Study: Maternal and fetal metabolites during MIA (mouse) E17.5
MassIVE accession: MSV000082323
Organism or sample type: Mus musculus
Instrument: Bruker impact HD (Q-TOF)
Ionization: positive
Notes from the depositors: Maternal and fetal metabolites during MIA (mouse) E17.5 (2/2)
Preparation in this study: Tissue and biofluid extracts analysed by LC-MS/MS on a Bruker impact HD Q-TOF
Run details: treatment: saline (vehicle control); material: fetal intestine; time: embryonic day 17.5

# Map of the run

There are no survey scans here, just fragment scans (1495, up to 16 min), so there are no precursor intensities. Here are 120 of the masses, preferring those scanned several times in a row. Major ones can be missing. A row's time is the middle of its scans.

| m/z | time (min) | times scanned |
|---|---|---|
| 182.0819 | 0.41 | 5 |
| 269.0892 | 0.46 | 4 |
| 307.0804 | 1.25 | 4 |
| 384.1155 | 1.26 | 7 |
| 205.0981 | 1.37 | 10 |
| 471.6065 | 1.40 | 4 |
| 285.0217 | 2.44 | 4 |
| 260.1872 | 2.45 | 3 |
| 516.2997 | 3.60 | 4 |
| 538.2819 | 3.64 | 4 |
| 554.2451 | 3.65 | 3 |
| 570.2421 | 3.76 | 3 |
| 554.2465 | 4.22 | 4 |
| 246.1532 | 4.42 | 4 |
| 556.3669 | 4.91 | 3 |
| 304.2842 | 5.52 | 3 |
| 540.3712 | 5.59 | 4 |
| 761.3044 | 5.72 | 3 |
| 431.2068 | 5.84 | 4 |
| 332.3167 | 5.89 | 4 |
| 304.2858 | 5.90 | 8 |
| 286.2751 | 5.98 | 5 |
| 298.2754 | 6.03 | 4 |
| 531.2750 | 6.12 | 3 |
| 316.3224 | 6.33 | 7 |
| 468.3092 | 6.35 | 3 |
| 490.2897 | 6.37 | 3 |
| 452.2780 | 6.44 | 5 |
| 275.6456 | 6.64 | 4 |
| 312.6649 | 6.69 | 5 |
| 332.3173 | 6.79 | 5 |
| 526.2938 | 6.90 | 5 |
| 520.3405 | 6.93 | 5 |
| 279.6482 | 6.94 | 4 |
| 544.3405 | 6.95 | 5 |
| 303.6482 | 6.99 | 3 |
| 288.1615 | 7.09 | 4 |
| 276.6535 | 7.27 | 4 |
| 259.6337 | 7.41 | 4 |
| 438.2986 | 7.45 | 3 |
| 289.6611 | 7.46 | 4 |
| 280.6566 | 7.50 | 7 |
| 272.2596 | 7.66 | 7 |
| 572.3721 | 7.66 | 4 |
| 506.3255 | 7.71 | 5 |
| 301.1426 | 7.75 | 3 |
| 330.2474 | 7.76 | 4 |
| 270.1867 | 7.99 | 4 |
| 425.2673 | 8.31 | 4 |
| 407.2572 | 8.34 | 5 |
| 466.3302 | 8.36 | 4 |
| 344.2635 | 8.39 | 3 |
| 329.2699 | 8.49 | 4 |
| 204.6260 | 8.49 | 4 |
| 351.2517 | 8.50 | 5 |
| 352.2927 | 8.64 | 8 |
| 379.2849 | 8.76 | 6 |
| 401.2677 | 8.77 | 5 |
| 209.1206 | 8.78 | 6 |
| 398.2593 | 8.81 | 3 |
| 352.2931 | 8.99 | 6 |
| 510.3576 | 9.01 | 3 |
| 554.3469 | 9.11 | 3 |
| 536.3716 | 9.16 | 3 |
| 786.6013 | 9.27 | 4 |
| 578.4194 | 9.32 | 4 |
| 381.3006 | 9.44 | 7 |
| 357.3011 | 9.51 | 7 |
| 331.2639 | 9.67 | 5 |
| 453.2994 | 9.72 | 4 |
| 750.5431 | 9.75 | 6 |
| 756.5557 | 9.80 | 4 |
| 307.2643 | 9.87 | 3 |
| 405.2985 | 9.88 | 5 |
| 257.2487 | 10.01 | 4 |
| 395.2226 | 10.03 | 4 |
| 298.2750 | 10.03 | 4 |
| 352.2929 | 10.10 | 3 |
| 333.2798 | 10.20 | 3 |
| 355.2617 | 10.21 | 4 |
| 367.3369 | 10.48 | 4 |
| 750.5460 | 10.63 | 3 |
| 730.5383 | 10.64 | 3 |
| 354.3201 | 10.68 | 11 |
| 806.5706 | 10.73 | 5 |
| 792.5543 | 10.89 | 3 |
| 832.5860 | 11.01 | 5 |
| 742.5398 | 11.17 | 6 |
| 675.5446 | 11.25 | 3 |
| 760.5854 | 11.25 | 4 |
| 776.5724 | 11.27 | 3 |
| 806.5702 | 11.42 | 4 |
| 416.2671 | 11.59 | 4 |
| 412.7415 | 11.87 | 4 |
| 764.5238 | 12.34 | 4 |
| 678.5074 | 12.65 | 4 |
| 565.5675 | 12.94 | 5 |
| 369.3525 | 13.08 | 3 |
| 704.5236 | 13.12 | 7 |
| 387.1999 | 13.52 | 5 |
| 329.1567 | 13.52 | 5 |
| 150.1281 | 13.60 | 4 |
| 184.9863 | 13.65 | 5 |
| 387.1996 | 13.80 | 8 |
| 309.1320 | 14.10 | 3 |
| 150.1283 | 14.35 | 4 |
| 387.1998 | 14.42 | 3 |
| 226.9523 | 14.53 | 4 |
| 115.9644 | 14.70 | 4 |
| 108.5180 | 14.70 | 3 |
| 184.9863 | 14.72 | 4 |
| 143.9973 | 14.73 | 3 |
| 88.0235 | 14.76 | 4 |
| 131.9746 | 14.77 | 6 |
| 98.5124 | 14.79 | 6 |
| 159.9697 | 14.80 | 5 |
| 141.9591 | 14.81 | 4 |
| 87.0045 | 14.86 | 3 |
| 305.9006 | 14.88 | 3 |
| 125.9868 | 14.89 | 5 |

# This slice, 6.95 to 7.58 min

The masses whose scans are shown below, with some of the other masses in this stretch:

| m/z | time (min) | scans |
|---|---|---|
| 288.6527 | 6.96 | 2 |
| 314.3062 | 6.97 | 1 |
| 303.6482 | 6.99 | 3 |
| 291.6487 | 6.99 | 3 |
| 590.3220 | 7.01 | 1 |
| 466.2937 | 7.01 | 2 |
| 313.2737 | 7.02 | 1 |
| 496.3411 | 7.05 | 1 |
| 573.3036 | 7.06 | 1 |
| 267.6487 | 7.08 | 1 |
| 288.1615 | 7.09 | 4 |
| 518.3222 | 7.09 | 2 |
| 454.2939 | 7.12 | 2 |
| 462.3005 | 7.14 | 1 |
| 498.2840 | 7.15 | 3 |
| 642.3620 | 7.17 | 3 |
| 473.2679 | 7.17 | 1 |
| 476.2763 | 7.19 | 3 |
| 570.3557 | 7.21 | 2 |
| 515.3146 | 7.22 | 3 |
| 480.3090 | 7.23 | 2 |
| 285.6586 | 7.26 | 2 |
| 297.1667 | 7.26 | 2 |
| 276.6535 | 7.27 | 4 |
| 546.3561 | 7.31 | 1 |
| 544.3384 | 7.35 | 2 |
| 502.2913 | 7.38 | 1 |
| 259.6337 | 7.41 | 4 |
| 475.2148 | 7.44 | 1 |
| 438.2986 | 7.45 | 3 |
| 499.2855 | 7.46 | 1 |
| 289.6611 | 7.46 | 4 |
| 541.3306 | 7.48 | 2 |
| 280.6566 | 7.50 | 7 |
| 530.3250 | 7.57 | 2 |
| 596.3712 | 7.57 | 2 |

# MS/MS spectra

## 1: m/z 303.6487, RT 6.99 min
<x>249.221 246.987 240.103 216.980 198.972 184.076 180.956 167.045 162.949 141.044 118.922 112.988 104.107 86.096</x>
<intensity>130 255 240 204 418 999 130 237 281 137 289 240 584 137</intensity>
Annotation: Small ions: 86.096 C5H12N+. No confident formula. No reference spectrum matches.

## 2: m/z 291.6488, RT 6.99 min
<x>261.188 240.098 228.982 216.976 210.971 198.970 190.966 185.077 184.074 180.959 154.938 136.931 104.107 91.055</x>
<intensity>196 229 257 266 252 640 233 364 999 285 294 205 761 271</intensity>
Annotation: Small ions: 91.055 C7H7+. No confident formula. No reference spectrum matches.

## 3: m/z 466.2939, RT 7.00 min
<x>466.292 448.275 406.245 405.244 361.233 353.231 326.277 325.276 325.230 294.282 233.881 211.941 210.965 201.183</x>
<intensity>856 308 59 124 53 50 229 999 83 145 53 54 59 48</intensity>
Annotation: Fragments are those of a lysophosphatidylethanolamine. Mass fits LPE 17:1, C22H44NO7P, as [M+H]+.
Annotated peaks:
m/z 466.292 C22H45NO7P+ (precursor)
m/z 325.276 C20H37O3+
m/z 294.282 C19H36NO+

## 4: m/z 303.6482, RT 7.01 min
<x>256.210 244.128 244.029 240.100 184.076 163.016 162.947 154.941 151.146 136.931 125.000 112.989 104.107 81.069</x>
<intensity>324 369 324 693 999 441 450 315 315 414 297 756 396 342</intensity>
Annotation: No confident formula. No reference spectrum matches.

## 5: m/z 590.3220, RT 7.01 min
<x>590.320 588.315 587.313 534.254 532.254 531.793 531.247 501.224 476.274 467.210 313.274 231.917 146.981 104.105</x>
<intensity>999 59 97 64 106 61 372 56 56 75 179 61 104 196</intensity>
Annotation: No confident formula. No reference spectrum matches.

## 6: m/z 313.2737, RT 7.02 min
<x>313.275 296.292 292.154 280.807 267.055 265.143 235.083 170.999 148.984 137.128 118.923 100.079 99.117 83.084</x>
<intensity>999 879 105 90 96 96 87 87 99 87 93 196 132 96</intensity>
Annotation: Composition C19H37O3+; not identified further. Possibly formed in the source.

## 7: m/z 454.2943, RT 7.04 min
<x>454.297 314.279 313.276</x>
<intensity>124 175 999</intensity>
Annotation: LPE 16:0, C21H44NO7P, [M+H]+; lysophosphatidylethanolamine by its class-specific fragments. Branching and the place of the chain on the backbone are not determined.
Annotated peaks:
m/z 454.297 C21H45NO7P+ (precursor)
m/z 313.276 C19H37O3+

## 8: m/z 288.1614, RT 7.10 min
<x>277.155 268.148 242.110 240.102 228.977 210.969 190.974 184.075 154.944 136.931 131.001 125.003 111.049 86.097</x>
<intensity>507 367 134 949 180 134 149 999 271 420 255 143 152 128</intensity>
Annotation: Small ions: 86.097 C5H12N+. No confident formula. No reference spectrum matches.

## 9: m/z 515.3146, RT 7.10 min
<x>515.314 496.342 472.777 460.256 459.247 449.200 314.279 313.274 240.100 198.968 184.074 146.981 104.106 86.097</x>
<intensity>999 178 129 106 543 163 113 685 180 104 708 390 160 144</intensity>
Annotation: Small ions: 86.097 C5H12N+. No confident formula. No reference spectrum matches.

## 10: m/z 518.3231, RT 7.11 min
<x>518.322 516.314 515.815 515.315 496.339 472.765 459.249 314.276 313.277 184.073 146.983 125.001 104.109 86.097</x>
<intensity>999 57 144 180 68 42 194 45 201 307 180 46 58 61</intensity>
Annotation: Composition C24H50NNaO7P+; not identified further. Likely class: Glycerophospholipids.
Annotated peaks:
m/z 518.322 C24H50NNaO7P+ (precursor)
m/z 459.249 C21H41NaO7P+ (loss of C3H9N)
m/z 313.277 C19H37O3+
m/z 146.983 C2H5NaO4P+
m/z 86.097 C5H12N+

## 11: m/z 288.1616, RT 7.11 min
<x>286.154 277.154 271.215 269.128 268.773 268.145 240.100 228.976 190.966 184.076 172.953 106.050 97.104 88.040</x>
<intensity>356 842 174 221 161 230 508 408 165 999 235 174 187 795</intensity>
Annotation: Small ions: 106.050 C3H8NO3+, 88.040 C3H6NO2+. No confident formula. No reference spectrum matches.

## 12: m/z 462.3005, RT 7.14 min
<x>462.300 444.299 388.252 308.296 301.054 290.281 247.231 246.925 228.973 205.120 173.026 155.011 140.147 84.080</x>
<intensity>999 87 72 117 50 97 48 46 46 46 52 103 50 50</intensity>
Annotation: Ion formula probably C23H45NO6P+. This scan alone may not settle the call.

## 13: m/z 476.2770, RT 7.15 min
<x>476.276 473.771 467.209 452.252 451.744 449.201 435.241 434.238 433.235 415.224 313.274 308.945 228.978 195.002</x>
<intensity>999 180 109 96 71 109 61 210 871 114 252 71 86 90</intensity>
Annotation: Comes out with scan 7, and together they fit one molecule, C21H44NO7P, as [M+H]+ there and [M+Na]+ here. Likely the lipid LPE 16:0 (C21H44NO7P, [M+Na]+).
Annotated peaks:
m/z 433.235 C19H39NaO7P+ (loss of C2H5N)
m/z 415.224 C19H37NaO6P+ (loss of C2H7NO)
m/z 313.274 C19H37O3+

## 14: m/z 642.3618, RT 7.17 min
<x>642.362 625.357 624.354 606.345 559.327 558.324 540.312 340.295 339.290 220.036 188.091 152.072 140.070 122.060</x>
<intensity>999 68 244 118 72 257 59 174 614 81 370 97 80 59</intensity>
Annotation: Neutral losses: H2O to 624.354, 2 H2O to 606.345. Small ions: 152.072 C8H10NO2+. No confident formula. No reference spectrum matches.

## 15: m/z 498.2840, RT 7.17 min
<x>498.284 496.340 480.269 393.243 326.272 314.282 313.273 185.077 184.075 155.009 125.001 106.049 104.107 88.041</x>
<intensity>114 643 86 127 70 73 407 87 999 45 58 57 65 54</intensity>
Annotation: A weak lead: LPS 16:0, C22H44NO9P, [M+H]+. This scan alone may not settle the call.
Annotated peaks:
m/z 498.284 C22H45NO9P+ (precursor)
m/z 393.243 C19H38O6P+
m/z 326.272 C19H36NO3+
m/z 184.075 C5H15NO4P+
m/z 125.001 C2H6O4P+
m/z 104.107 C5H14NO+

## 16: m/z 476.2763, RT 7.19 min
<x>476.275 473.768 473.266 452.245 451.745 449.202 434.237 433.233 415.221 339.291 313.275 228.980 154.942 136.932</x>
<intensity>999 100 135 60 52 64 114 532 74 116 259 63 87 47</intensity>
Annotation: Elutes with scan 7, and together they fit one molecule, C21H44NO7P, as [M+H]+ there and [M+Na]+ here. The ion is then C21H44NNaO7P+.

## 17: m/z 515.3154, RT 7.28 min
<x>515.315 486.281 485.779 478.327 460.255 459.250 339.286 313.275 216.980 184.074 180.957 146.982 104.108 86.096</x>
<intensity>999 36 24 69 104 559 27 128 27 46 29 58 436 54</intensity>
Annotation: Small ions: 104.108 C5H14NO+, 86.096 C5H12N+. No confident formula. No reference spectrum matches.

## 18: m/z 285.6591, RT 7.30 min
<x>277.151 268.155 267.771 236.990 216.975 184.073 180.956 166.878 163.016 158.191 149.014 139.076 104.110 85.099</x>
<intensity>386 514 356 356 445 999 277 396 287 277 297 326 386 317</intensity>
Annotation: No confident formula. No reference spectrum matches.

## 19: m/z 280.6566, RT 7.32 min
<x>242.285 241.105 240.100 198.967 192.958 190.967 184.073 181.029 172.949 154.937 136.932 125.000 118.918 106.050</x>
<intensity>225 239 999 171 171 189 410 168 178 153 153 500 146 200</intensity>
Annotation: Likely inorganic or metal-containing ion. This scan alone may not settle the call.

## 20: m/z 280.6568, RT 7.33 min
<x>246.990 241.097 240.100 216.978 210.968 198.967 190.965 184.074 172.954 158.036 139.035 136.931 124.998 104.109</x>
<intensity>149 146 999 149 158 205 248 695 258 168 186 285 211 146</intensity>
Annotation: Likely inorganic or metal-containing ion. This scan alone may not settle the call.

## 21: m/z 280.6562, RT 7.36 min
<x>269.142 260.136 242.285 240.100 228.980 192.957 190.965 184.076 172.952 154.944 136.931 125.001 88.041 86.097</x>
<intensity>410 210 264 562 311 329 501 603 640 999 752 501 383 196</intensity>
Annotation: Likely inorganic or metal-containing ion. This scan alone may not settle the call.

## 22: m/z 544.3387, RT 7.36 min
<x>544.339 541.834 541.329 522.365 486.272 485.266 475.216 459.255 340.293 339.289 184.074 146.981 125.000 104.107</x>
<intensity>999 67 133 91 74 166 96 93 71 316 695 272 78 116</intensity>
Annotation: Composition C26H52NNaO7P+; not identified further.
Annotated peaks:
m/z 485.266 C23H43NaO7P+ (loss of C3H9N)
m/z 339.289 C19H40NaO3+
m/z 104.107 C5H14NO+

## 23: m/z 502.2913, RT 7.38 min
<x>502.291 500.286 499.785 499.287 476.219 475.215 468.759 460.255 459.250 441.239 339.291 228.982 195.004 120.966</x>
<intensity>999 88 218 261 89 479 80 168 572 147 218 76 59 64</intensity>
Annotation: C23H46NNaO7P+; most likely C23H46NO7P as [M+Na]+. No structure assigned.

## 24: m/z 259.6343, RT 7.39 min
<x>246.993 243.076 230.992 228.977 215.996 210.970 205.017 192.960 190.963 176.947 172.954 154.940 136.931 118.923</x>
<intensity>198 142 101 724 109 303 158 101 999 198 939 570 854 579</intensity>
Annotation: Likely inorganic or metal-containing ion.

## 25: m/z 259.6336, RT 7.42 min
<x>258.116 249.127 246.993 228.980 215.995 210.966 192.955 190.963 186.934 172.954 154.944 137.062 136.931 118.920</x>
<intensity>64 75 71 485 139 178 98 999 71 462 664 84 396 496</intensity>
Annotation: Likely inorganic or metal-containing ion.

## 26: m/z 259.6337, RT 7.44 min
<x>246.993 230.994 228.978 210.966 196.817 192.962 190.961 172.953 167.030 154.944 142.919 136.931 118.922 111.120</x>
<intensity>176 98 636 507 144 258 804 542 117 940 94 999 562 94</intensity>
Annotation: Likely inorganic or metal-containing ion.

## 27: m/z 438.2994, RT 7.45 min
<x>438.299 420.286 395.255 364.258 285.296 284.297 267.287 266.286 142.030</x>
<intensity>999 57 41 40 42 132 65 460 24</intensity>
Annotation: C21H45NO6P+; most likely C21H44NO6P as [M+H]+. No structure assigned.
Annotated peaks:
m/z 438.299 C21H45NO6P+ (precursor)
m/z 284.297 C18H38NO+
m/z 266.286 C18H36N+

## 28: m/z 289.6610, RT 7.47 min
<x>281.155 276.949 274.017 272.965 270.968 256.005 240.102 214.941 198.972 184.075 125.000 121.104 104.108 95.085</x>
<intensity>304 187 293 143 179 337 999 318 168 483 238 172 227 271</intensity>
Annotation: No confident formula. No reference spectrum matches.

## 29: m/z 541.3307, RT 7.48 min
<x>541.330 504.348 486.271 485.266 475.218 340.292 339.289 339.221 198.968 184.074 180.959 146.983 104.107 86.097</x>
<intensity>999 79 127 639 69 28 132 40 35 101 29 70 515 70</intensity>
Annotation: Small ions: 104.107 C5H14NO+, 86.097 C5H12N+. No confident formula. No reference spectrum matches.

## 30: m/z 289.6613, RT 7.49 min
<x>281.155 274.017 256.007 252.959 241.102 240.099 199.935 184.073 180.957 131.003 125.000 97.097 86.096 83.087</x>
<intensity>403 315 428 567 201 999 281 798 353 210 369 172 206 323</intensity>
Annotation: Small ions: 86.096 C5H12N+. No confident formula. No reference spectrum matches.

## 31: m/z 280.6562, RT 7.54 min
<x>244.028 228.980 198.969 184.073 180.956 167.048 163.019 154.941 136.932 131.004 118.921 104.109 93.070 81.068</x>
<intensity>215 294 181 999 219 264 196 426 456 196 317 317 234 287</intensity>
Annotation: Likely inorganic or metal-containing ion. This scan alone may not settle the call.

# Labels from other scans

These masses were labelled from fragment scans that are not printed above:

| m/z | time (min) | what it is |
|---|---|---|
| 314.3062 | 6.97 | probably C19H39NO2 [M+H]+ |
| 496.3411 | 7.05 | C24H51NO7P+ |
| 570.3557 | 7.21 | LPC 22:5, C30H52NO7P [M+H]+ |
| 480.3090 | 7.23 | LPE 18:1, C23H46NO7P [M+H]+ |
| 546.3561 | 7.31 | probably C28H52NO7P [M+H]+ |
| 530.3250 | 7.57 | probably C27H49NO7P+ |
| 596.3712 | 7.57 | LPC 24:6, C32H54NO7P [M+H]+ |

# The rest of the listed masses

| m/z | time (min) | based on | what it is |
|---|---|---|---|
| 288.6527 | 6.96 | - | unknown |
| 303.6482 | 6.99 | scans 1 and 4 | unknown |
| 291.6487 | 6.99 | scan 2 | unknown |
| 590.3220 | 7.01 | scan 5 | unknown |
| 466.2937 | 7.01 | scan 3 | LPE 17:1, C22H44NO7P [M+H]+ |
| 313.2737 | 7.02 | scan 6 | probably C19H37O3+ |
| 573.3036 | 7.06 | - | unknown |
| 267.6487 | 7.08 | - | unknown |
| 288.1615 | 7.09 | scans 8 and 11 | unknown |
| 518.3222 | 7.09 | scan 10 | C24H50NNaO7P+ |
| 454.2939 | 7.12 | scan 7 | LPE 16:0, C21H44NO7P [M+H]+ |
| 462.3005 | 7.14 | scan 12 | tentatively C23H45NO6P+ |
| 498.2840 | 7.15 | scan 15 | tentatively LPS 16:0, C22H44NO9P [M+H]+ |
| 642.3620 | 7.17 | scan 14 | unknown |
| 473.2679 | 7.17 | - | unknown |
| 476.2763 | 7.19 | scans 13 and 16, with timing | probably [M+Na]+ of the molecule that gives 454.2939 (LPE 16:0) |
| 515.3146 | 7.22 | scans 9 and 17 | unknown |
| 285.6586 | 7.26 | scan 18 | unknown |
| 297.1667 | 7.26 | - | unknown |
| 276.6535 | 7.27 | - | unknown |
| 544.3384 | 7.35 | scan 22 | C26H52NNaO7P+ |
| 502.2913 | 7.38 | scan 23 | probably C23H46NO7P [M+Na]+ |
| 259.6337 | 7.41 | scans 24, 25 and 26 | probably an inorganic or metal-containing ion |
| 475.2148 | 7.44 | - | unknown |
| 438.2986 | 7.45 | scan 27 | probably C21H44NO6P [M+H]+ |
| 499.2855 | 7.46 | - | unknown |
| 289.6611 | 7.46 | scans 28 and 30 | unknown |
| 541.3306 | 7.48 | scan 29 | unknown |
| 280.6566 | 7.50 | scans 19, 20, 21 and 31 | probably an inorganic or metal-containing ion |

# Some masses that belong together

- At 7.12 min, 2 masses probably come from one molecule, LPE 16:0 (C21H44NO7P): 454.2939 [M+H]+ and 476.2763 [M+Na]+.